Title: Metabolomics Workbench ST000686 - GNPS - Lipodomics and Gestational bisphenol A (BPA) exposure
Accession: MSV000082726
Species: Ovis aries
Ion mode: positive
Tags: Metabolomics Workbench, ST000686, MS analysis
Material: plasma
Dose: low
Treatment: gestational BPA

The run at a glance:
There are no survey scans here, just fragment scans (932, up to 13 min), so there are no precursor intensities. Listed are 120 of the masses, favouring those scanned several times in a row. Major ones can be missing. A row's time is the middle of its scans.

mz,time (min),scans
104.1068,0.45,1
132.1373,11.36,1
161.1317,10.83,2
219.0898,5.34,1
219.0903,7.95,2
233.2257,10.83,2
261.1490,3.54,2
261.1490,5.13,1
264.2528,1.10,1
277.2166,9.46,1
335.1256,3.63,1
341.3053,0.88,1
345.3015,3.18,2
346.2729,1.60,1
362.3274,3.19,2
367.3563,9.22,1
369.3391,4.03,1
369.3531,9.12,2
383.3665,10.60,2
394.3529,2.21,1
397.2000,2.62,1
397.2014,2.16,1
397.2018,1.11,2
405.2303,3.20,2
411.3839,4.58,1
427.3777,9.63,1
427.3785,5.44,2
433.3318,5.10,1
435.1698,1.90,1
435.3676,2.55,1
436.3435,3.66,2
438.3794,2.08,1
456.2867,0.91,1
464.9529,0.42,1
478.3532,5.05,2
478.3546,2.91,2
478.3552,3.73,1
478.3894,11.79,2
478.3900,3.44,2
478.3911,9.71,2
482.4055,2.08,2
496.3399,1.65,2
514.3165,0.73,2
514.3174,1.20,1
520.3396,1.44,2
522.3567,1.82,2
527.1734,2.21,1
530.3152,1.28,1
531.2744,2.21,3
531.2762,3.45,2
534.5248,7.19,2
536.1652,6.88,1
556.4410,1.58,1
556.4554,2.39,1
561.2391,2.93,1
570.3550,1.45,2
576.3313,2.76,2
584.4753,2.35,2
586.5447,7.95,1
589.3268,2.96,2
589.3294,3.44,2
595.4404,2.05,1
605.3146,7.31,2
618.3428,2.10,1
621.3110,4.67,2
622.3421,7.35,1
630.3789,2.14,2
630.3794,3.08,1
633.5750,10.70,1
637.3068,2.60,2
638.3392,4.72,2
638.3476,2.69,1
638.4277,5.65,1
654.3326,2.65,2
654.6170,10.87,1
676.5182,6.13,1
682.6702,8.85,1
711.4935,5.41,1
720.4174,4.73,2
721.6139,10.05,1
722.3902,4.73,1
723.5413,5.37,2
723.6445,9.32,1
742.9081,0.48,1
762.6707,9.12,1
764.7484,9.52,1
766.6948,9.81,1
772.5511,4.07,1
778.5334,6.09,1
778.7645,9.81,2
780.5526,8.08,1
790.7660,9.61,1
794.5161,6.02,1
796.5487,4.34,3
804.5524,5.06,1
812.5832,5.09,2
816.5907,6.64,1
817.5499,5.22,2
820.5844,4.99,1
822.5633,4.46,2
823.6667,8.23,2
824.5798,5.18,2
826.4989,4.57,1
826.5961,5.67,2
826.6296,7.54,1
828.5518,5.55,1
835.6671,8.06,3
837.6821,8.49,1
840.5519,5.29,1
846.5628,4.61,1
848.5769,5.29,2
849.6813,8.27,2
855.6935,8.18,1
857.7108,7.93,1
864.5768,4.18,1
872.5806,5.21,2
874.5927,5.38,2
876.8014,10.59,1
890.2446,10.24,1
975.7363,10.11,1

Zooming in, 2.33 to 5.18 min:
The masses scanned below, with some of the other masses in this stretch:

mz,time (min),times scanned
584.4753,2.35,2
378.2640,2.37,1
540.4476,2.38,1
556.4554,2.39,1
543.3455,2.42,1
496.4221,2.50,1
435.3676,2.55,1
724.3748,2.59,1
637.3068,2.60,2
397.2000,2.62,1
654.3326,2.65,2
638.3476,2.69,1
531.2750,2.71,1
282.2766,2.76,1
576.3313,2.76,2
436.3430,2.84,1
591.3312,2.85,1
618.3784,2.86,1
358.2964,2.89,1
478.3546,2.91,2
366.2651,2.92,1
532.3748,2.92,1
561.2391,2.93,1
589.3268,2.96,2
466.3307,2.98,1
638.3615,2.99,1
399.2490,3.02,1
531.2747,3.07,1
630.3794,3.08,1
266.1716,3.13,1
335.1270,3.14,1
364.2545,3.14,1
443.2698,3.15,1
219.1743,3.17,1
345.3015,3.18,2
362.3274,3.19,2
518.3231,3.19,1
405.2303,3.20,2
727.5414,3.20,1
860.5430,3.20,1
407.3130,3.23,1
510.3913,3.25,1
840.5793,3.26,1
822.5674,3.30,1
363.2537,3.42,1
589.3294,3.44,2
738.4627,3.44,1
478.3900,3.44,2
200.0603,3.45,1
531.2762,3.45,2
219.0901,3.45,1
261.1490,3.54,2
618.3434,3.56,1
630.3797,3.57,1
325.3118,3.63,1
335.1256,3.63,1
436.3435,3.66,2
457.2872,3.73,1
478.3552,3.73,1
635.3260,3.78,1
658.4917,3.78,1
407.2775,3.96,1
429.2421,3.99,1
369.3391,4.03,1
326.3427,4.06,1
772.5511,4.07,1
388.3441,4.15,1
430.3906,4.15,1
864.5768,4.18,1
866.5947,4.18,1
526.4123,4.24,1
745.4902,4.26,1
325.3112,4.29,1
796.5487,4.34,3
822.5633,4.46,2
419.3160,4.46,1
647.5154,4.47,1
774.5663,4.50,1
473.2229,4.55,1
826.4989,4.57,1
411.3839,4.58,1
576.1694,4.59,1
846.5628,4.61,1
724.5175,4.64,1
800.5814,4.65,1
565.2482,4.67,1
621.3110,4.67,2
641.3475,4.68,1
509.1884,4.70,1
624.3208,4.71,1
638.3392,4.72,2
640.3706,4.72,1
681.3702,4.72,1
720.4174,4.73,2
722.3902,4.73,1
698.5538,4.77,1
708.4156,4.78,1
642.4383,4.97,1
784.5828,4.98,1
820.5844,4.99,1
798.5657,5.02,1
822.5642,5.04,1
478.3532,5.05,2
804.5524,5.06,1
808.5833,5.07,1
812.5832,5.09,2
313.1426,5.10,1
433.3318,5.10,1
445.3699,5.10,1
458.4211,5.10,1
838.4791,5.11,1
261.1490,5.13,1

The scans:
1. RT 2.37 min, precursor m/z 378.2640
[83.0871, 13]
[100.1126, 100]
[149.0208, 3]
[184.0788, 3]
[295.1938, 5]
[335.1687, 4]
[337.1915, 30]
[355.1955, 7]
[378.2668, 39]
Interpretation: Ion formula C22H36NO4+; adduct and structure open.
Peak assignments: 378.2668 = C22H36NO4+ (precursor) | 100.1126 = C6H14N+
Structure candidates for C22H35NO4 [M+H]+, most likely first: CCCCCCCCOC(=O)c1ccccc1C(=O)OCCN(CC)CC 11% | not listed 89%

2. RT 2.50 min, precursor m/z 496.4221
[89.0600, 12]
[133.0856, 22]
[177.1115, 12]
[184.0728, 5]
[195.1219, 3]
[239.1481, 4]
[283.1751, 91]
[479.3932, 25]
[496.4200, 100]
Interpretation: Ion C26H58NO7+, likely [M+NH4]+ of C26H54O7; structure open. Likely class: Organooxygen compounds.
Peak assignments: 496.4200 = C26H58NO7+ (precursor) | 479.3932 = C26H55O7+ (NH3 lost) | 283.1751 = C12H27O7+

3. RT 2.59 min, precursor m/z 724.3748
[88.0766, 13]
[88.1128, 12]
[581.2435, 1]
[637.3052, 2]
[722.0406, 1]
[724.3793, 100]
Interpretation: Fragments with one fitting formula: 88.1128 C5H14N+, 88.0766 C4H10NO+. Formula candidates: C33H58NO16+ 0.27.

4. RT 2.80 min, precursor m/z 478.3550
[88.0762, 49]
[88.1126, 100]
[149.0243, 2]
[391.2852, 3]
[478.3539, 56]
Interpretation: Fragments with one fitting formula: 88.1126 C5H14N+, 88.0762 C4H10NO+. Formula candidates: C28H48NO5+ 0.33.

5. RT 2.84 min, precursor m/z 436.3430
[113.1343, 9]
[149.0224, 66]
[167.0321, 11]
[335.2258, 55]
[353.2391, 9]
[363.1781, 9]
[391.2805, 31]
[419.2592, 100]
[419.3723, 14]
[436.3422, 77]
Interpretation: Tentative composition C26H46NO4+.

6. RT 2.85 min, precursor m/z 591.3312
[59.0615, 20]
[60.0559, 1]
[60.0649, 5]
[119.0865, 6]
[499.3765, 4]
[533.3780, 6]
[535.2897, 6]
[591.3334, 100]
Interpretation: Fragments with one fitting formula: 119.0865 C9H11+, 59.0615 C2H7N2+.

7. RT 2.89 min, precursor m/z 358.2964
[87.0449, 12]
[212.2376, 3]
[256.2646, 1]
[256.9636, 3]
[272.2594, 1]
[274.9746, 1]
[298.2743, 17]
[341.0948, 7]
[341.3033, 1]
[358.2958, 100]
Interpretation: Ion formula C20H40NO4+; adduct and structure open.
Peak assignments: 358.2958 = C20H40NO4+ (precursor) | 298.2743 = C18H36NO2+ (C2H4O2 lost) | 272.2594 = C16H34NO2+ (C4H6O2 lost) | 256.2646 = C16H34NO+ (C4H6O3 lost) | 212.2376 = C14H30N+ (C6H10O4 lost) | 87.0449 = C4H7O2+

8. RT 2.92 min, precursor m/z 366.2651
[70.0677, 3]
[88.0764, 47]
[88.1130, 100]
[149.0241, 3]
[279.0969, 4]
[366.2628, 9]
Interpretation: Tentative composition C21H36NO4+.
Peak assignments: 366.2628 = C21H36NO4+ (precursor) | 88.1130 = C5H14N+ | 88.0764 = C4H10NO+

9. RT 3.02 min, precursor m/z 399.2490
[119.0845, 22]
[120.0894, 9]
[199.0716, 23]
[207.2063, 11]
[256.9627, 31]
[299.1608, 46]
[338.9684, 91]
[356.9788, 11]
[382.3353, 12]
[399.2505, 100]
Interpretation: Tentative composition C18H40O7P+.

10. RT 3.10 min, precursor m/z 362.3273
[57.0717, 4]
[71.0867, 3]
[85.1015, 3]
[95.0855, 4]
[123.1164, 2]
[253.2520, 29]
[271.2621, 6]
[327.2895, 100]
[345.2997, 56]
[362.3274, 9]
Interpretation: Probably MG 17:0, C20H40O4, as [M+NH4]+.
Peak assignments: 362.3274 = C20H44NO4+ (precursor) | 345.2997 = C20H41O4+ (NH3 lost) | 327.2895 = C20H39O3+ (H2O + NH3 lost) | 271.2621 = C17H35O2+ (C3H9NO2 lost) | 253.2520 = C17H33O+

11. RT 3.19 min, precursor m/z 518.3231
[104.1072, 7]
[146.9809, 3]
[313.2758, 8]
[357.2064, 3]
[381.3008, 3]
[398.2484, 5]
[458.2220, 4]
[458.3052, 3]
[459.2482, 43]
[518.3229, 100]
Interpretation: Probably LPC 16:0, C24H50NO7P, as [M+Na]+.
Peak assignments: 518.3229 = C24H50NNaO7P+ (precursor) | 459.2482 = C21H41NaO7P+ (C3H9N lost) | 458.3052 = C24H45NO5P+ | 398.2484 = C21H37NO4P+ | 357.2064 = C15H34O7P+ (C9H16NNa lost) | 313.2758 = C19H37O3+ | 146.9809 = C2H5NaO4P+ | 104.1072 = C5H14NO+

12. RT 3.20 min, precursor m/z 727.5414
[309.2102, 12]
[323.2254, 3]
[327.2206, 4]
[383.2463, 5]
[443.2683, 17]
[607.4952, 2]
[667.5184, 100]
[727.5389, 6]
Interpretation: Neutral losses: C2H4O2 to 667.5184. Formula candidates: C38H81O8P2+ 0.18; C40H76N2O7P+ 0.08.

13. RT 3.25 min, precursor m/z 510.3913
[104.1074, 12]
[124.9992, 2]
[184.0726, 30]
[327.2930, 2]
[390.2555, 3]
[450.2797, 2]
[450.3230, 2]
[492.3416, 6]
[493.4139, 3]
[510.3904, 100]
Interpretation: Tentatively the lipid LPC O-18:0 (C26H56NO6P, [M+H]+).
Peak assignments: 510.3904 = C26H57NO6P+ (precursor) | 184.0726 = C5H15NO4P+ | 124.9992 = C2H6O4P+ | 104.1074 = C5H14NO+

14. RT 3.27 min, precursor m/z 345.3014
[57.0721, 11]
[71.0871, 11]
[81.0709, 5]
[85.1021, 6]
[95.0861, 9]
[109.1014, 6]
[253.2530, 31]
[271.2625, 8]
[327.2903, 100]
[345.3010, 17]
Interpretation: Appears at about the same time as scan 10, and together they fit one molecule, C20H40O4, as [M+NH4]+ there and [M+H]+ here. That would make the ion C20H41O4+.
Peak assignments: 345.3010 = C20H41O4+ (precursor) | 327.2903 = C20H39O3+ (H2O lost) | 271.2625 = C17H35O2+ (C3H6O2 lost) | 253.2530 = C17H33O+ (C3H8O3 lost) | 109.1014 = C8H13+ | 95.0861 = C7H11+ | 85.1021 = C6H13+ | 81.0709 = C6H9+

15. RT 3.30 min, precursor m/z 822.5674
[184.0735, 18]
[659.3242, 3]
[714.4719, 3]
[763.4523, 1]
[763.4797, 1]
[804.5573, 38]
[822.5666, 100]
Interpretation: Probably PC 38:6;O, C46H80NO9P, as [M+H]+.
Peak assignments: 822.5666 = C46H81NO9P+ (precursor) | 804.5573 = C46H79NO8P+ (H2O lost) | 714.4719 = C38H69NO9P+ (C8H12 lost) | 184.0735 = C5H15NO4P+

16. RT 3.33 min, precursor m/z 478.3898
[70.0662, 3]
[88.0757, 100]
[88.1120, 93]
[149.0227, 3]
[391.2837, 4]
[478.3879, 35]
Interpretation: Tentative composition C29H52NO4+.
Peak assignments: 478.3879 = C29H52NO4+ (precursor) | 391.2837 = C24H39O4+ (C5H13N lost) | 88.1120 = C5H14N+ | 88.0757 = C4H10NO+

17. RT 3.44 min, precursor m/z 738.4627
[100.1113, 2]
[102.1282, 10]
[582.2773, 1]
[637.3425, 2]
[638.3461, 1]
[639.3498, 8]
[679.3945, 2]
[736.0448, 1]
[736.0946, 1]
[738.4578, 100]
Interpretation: Fragments with one fitting formula: 102.1282 C6H16N+, 100.1113 C6H14N+. Formula candidates: C36H68NO14+ 0.22.

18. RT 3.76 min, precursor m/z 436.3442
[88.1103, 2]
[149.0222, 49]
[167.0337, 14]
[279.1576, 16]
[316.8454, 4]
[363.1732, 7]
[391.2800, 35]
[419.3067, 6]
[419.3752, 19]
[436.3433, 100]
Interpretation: Ion formula C26H46NO4+; adduct and structure open. This scan alone may not settle the call.

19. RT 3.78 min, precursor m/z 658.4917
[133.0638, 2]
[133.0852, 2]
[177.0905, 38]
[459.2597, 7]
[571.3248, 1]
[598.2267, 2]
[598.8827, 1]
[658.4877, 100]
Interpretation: Formula candidates: C36H68NO9+ 0.25.

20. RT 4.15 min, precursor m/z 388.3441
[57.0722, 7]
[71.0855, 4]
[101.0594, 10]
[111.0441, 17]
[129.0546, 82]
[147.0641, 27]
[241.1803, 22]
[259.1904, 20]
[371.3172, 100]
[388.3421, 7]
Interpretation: [M+NH4]+ of C22H42O4, probably Di(2-ethylhexyl) adipate, CCCCC(CC)COC(=O)CCCCC(=O)OCC(CC)CCCC. Likely class: Fatty Acyls.
Peak assignments: 388.3421 = C22H46NO4+ (precursor) | 371.3172 = C22H43O4+ (NH3 lost) | 259.1904 = C14H27O4+ from *OC(=O)CCCCC(=O)OCC(CC)CCCC | 129.0546 = C6H9O3+ | 111.0441 = C6H7O2+ | 101.0594 = C5H9O2+ | 71.0855 = C5H11+
Structure candidates for C22H42O4 [M+NH4]+, most likely first: Di(2-ethylhexyl) adipate, CCCCC(CC)COC(=O)CCCCC(=O)OCC(CC)CCCC 85% | Dioctyl adipate, CCCCCCCCOC(=O)CCCCC(=O)OCCCCCCCC 7% | not listed 8%

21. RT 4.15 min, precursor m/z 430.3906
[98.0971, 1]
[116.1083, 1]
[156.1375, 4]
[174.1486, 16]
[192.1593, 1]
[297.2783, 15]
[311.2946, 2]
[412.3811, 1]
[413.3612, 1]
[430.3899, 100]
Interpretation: Ion C25H52NO4+, likely [M+H]+ of C25H51NO4; structure open. Likely class: Fatty Acyls.
Peak assignments: 430.3899 = C25H52NO4+ (precursor) | 413.3612 = C25H49O4+ (NH3 lost) | 412.3811 = C25H50NO3+ (H2O lost) | 311.2946 = C20H39O2+ (C5H13NO2 lost) | 297.2783 = C19H37O2+ (C6H15NO2 lost) | 192.1593 = C9H22NO3+ | 174.1486 = C9H20NO2+ | 156.1375 = C9H18NO+ | 98.0971 = C6H12N+
Structure candidates for C25H51NO4 [M+H]+, most likely first: CCCCCCCCCCCCCCCC(=O)OC(C)CN(CC(C)O)CC(C)O (in silico) 17% | not listed 83%

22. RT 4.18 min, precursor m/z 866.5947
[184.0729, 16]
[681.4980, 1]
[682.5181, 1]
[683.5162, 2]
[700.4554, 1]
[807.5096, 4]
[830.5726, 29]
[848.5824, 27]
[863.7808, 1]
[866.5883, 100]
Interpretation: Tentatively the lipid PC 40:6;O2 (C48H84NO10P, [M+H]+).
Peak assignments: 866.5883 = C48H85NO10P+ (precursor) | 848.5824 = C48H83NO9P+ (H2O lost) | 830.5726 = C48H81NO8P+ (2 H2O lost) | 700.4554 = C37H67NO9P+ (C11H18O lost) | 683.5162 = C43H72O4P+ (C5H13NO6 lost) | 184.0729 = C5H15NO4P+

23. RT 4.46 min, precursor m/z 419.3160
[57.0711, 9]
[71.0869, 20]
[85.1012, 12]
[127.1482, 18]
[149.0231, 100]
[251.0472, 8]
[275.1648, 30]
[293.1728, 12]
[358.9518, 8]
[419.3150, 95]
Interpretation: Ion C26H43O4+, likely [M+H]+ of C26H42O4; structure open. This scan alone may not settle the call.
Peak assignments: 419.3150 = C26H43O4+ (precursor) | 275.1648 = C17H23O3+ (C9H20O lost) | 149.0231 = C8H5O3+ | 127.1482 = C9H19+ | 85.1012 = C6H13+ | 57.0711 = C4H9+
Structure candidates for C26H42O4 [M+H]+, most likely first: Diisononyl phthalate, CC(C)CCCCCCOC(=O)c1ccccc1C(=O)OCCCCCCC(C)C 10% | Bis(3,5,5-trimethylhexyl) phthalate, CC(CCOC(=O)c1ccccc1C(=O)OCCC(C)CC(C)(C)C)CC(C)(C)C 7% | bis(4,6-dimethylheptyl) benzene-1,2-dicarboxylate, CC(C)CC(C)CCCOC(=O)c1ccccc1C(=O)OCCCC(C)CC(C)C 6% | bis(4,5,5-trimethylhexyl) benzene-1,2-dicarboxylate, CC(CCCOC(=O)c1ccccc1C(=O)OCCCC(C)C(C)(C)C)C(C)(C)C 4% | not listed 73%

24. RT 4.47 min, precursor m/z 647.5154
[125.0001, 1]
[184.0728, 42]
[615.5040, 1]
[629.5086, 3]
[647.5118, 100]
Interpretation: SM 30:1;O2, C35H71N2O6P, [M+H]+; sphingomyelin by its class-specific fragments.
Peak assignments: 647.5118 = C35H72N2O6P+ (precursor) | 184.0728 = C5H15NO4P+

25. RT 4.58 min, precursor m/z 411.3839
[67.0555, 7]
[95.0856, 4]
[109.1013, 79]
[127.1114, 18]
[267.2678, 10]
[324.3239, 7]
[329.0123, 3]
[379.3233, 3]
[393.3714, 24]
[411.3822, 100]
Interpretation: Ion formula C26H51O3+; adduct and structure open. Likely class: Fatty Acyls.
Peak assignments: 411.3822 = C26H51O3+ (precursor) | 393.3714 = C26H49O2+ (H2O lost) | 267.2678 = C18H35O+ (C8H16O2 lost) | 127.1114 = C8H15O+ | 109.1013 = C8H13+ | 95.0856 = C7H11+

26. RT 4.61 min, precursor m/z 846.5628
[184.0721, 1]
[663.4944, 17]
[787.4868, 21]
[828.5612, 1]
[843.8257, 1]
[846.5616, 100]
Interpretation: Lipid PC 38:5;O (C46H82NO9P, [M+Na]+); chains and positions are not fixed.
Peak assignments: 846.5616 = C46H82NNaO9P+ (precursor) | 787.4868 = C43H73NaO9P+ (C3H9N lost)

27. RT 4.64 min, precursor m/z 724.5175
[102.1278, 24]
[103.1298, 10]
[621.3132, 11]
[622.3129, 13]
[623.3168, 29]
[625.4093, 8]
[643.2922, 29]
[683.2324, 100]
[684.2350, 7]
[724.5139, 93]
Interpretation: Fragments with one fitting formula: 102.1278 C6H16N+.

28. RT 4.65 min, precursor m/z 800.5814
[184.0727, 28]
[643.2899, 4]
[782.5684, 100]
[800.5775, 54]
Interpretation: Tentatively the lipid PC 36:3;O (C44H82NO9P, [M+H]+).
Peak assignments: 800.5775 = C44H83NO9P+ (precursor) | 782.5684 = C44H81NO8P+ (H2O lost) | 184.0727 = C5H15NO4P+

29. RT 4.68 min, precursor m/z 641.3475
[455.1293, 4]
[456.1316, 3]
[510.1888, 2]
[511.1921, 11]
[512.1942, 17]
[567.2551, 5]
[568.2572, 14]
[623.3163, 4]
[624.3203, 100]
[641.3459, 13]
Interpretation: Neutral losses: NH3 to 624.3203. Formula candidates: C41H45N4O3+ 0.34.

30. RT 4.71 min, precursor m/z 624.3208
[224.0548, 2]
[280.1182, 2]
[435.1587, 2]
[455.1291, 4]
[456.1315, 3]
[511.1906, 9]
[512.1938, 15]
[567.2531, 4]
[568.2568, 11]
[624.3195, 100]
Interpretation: Neutral losses: C4H8 to 568.2568. Formula candidates: C32H50NO9S+ 0.09.

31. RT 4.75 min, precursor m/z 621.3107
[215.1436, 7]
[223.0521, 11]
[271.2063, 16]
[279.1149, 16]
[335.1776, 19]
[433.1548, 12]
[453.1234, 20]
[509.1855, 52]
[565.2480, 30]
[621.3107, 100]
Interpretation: Ion C33H51O7P2+, likely [M+H]+ of C33H50O7P2; structure open.
Peak assignments: 621.3107 = C33H51O7P2+ (precursor) | 565.2480 = C29H43O7P2+ (C4H8 lost) | 509.1855 = C25H35O7P2+ (C8H16 lost) | 453.1234 = C21H27O7P2+ (C12H24 lost) | 433.1548 = C19H31O7P2+ (C14H20 lost) | 279.1149 = C15H20O3P+ | 271.2063 = C19H27O+ | 223.0521 = C11H12O3P+ | 215.1436 = C15H19O+

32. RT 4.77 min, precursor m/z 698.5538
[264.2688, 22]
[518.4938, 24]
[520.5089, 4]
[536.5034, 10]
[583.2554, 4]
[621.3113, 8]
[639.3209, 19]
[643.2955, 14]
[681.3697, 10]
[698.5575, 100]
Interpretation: The fragments point to hexosylceramide: HexCer 18:1;O2/16:1, C40H75NO8, [M+H]+. Double-bond positions are not determined.
Peak assignments: 698.5575 = C40H76NO8+ (precursor) | 536.5034 = C34H66NO3+ (C6H10O5 lost) | 520.5089 = C34H66NO2+ (C6H10O6 lost) | 518.4938 = C34H64NO2+ (C6H12O6 lost) | 264.2688 = C18H34N+

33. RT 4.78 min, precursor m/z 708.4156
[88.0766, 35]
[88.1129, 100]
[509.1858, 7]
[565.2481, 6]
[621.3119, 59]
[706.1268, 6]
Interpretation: Fragments with one fitting formula: 88.1129 C5H14N+, 88.0766 C4H10NO+. Formula candidates: C34H62NO14+ 0.09.

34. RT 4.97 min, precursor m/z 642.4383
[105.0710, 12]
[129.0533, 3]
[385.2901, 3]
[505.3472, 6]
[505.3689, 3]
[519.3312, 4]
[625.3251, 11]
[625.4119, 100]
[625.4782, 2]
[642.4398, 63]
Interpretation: Tentative composition C38H60NO7+.
Peak assignments: 642.4398 = C38H60NO7+ (precursor) | 625.4119 = C38H57O7+ (NH3 lost) | 105.0710 = C8H9+
Structure candidates for C38H56O7 [M+NH4]+, most likely first: CCCCCCCCCCCCCCCC(=O)OCC(O)C1OC(c2ccc(C)cc2)OC2COC(c3ccc(C)cc3)OC21 (in silico) 10% | not listed 90%

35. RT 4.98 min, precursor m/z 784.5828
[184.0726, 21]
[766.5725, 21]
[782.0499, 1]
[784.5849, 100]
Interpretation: Ion C44H83NO8P+, likely [M+H]+ of C44H82NO8P; structure open.
Peak assignments: 784.5849 = C44H83NO8P+ (precursor) | 766.5725 = C44H81NO7P+ (H2O lost) | 184.0726 = C5H15NO4P+

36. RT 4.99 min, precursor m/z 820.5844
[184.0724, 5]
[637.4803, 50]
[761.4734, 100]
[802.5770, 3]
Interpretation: Tentative composition C47H83NO8P+.

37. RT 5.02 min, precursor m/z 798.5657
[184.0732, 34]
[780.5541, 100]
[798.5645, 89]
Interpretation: Ion C44H81NO9P+, likely [M+H]+ of C44H80NO9P; structure open. Likely class: Glycerophospholipids.
Peak assignments: 798.5645 = C44H81NO9P+ (precursor) | 780.5541 = C44H79NO8P+ (H2O lost) | 184.0732 = C5H15NO4P+

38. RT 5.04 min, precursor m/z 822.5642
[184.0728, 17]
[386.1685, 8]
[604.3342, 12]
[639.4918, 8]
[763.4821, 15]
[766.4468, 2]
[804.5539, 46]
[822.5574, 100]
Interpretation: Probably PC 38:6;O, C46H80NO9P, as [M+H]+.
Peak assignments: 822.5574 = C46H81NO9P+ (precursor) | 804.5539 = C46H79NO8P+ (H2O lost) | 639.4918 = C41H68O3P+ (C5H13NO6 lost) | 184.0728 = C5H15NO4P+

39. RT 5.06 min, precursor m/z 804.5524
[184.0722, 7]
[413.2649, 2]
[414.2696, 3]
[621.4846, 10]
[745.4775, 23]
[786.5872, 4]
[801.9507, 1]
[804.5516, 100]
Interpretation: Ion C44H80NNaO8P+, likely [M+Na]+ of C44H80NO8P; structure open. Likely class: Glycerophospholipids.
Peak assignments: 804.5516 = C44H80NNaO8P+ (precursor) | 745.4775 = C41H71NaO8P+ (C3H9N lost)

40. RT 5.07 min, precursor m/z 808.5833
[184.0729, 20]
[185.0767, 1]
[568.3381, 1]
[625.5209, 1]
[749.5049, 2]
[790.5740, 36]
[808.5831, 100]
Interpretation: Ion C46H83NO8P+, likely [M+H]+ of C46H82NO8P; structure open. Likely class: Glycerophospholipids.
Peak assignments: 808.5831 = C46H83NO8P+ (precursor) | 790.5740 = C46H81NO7P+ (H2O lost) | 184.0729 = C5H15NO4P+

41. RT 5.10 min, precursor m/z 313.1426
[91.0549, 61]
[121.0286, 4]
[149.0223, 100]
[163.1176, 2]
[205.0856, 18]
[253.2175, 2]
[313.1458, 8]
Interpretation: Ion formula C19H21O4+; adduct and structure open. This scan alone may not settle the call.

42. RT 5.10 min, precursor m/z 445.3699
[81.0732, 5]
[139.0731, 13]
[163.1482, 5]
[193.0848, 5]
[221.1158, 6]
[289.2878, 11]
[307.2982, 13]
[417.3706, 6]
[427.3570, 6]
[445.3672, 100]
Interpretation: Ion formula C29H49O3+; adduct and structure open.
Peak assignments: 445.3672 = C29H49O3+ (precursor) | 427.3570 = C29H47O2+ (H2O lost) | 417.3706 = C28H49O2+ (CO lost) | 307.2982 = C21H39O+ (C8H10O2 lost) | 289.2878 = C21H37+ (C8H12O3 lost) | 193.0848 = C11H13O3+ | 163.1482 = C12H19+

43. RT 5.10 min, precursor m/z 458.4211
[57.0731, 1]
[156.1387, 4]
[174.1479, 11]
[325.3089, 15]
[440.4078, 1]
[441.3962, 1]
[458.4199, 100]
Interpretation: Ion formula C27H56NO4+; adduct and structure open. Likely class: Fatty Acyls.
Peak assignments: 458.4199 = C27H56NO4+ (precursor) | 441.3962 = C27H53O4+ (NH3 lost) | 440.4078 = C27H54NO3+ (H2O lost) | 325.3089 = C21H41O2+ (C6H15NO2 lost) | 174.1479 = C9H20NO2+ | 156.1387 = C9H18NO+

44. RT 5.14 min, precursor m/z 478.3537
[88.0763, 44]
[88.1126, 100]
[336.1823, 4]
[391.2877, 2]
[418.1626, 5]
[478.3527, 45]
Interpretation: Formula candidates: C28H48NO5+ 0.71. The first would be C28H47NO5 as [M+H]+. Assuming C28H48NO5+: fragments: 336.1823 C18H26NO5+, 88.1126 C5H14N+, 88.0763 C4H10NO+.

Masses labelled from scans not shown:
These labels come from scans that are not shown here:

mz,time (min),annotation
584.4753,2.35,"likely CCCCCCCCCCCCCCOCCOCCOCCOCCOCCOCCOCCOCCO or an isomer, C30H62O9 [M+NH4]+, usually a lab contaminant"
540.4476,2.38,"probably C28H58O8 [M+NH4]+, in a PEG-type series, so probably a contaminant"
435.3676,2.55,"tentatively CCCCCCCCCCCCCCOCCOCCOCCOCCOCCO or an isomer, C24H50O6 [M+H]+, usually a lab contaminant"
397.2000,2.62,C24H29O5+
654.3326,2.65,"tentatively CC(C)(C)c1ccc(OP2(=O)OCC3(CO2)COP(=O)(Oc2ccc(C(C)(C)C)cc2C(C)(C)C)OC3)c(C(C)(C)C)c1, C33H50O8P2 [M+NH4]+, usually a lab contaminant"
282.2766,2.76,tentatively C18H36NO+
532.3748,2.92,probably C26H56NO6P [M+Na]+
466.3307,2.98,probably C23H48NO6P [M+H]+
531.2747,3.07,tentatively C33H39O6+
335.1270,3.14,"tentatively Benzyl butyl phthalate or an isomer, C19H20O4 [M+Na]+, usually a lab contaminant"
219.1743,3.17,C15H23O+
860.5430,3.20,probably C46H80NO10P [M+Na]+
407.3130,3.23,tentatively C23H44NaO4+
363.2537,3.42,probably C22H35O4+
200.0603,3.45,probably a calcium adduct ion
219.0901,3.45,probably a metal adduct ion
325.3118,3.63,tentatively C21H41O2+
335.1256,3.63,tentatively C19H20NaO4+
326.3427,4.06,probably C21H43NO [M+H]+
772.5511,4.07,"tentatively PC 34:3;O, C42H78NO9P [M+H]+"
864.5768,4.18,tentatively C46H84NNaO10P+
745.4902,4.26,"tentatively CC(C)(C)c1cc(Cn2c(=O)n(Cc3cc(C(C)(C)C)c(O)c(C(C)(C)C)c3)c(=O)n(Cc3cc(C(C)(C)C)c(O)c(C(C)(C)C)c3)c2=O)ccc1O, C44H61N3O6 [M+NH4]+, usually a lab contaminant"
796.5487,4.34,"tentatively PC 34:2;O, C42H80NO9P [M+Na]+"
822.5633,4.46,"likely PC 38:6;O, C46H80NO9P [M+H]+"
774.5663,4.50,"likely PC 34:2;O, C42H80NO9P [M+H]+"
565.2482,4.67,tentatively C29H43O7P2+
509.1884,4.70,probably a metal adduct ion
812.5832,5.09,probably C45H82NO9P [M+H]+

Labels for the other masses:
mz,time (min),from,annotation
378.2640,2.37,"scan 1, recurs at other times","C22H36NO4+ (perhaps background, or a peak's tail)"
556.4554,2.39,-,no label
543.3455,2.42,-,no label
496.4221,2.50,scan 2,"probably C26H54O7 [M+NH4]+, in a PEG-type series, so probably a contaminant"
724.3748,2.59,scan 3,no label
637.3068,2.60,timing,"probably [M+H]+ of the molecule that gives 654.3326 (C33H50O8P2), usually a lab contaminant"
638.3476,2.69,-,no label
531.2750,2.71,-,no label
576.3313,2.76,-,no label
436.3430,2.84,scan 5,tentatively C26H46NO4+
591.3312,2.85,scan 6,no label
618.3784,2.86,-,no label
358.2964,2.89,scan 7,C20H40NO4+
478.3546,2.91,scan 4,no label
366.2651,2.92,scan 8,tentatively C21H36NO4+
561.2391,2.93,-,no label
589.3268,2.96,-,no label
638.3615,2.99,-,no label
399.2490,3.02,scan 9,tentatively C18H40O7P+
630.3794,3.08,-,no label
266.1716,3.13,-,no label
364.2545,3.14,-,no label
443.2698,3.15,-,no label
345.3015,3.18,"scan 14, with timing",probably [M+H]+ of the molecule that gives 362.3274 (likely MG 17:0)
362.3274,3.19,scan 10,"likely MG 17:0, C20H40O4 [M+NH4]+"
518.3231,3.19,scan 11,"likely LPC 16:0, C24H50NO7P [M+Na]+"
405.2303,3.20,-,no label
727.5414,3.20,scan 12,no label
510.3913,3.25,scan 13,"tentatively LPC O-18:0, C26H56NO6P [M+H]+"
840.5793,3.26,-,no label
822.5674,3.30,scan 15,"likely PC 38:6;O, C46H80NO9P [M+H]+"
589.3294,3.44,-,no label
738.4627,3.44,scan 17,no label
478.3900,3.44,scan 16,tentatively C29H52NO4+
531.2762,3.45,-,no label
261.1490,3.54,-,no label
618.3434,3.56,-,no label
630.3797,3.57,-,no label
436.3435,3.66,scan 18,probably C26H46NO4+
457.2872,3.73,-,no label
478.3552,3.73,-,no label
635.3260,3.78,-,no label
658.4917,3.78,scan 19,no label
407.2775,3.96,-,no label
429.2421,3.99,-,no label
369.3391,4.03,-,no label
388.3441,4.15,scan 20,"likely Di(2-ethylhexyl) adipate, C22H42O4 [M+NH4]+, usually a lab contaminant"
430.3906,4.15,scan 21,probably C25H51NO4 [M+H]+
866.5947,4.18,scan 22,"tentatively PC 40:6;O2, C48H84NO10P [M+H]+"
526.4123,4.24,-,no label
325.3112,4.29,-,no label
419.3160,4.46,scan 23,probably C26H42O4 [M+H]+
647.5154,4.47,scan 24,"SM 30:1;O2, C35H71N2O6P [M+H]+"
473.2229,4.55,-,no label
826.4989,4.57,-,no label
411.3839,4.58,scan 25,C26H51O3+
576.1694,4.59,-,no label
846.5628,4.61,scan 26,"PC 38:5;O, C46H82NO9P [M+Na]+"
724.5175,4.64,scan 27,no label
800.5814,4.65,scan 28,"tentatively PC 36:3;O, C44H82NO9P [M+H]+"
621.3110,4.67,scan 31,probably C33H50O7P2 [M+H]+
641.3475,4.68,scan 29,no label
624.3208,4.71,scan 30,no label
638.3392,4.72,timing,probably [M+NH4]+ of the molecule that gives 621.3110 (C33H50O7P2)
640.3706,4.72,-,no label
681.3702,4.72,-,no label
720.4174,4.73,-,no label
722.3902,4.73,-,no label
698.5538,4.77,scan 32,"HexCer 18:1;O2/16:1, C40H75NO8 [M+H]+"
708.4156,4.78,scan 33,no label
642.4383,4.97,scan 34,tentatively C38H60NO7+
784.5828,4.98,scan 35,probably C44H82NO8P [M+H]+
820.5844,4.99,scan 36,tentatively C47H83NO8P+
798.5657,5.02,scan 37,probably C44H80NO9P [M+H]+
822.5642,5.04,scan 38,"likely PC 38:6;O, C46H80NO9P [M+H]+"
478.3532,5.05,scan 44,no label
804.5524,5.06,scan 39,probably C44H80NO8P [M+Na]+
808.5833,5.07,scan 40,probably C46H82NO8P [M+H]+
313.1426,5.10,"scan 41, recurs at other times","probably C19H21O4+ (perhaps background, or a peak's tail)"
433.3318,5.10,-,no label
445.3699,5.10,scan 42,C29H49O3+
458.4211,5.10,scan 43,C27H56NO4+
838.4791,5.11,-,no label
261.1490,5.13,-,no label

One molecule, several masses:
- At 2.65 min, 2 masses probably come from one molecule, tentatively CC(C)(C)c1ccc(OP2(=O)OCC3(CO2)COP(=O)(Oc2ccc(C(C)(C)C)cc2C(C)(C)C)OC3)c(C(C)(C)C)c1 (C33H50O8P2), usually a lab contaminant: 654.3326 [M+NH4]+ and 637.3068 [M+H]+.
- At 3.19 min, 2 masses probably come from one molecule, likely MG 17:0 (C20H40O4): 362.3274 [M+NH4]+ and 345.3015 [M+H]+.
- At 4.67 min, 2 masses probably come from one molecule, C33H50O7P2: 621.3110 [M+H]+ and 638.3392 [M+NH4]+.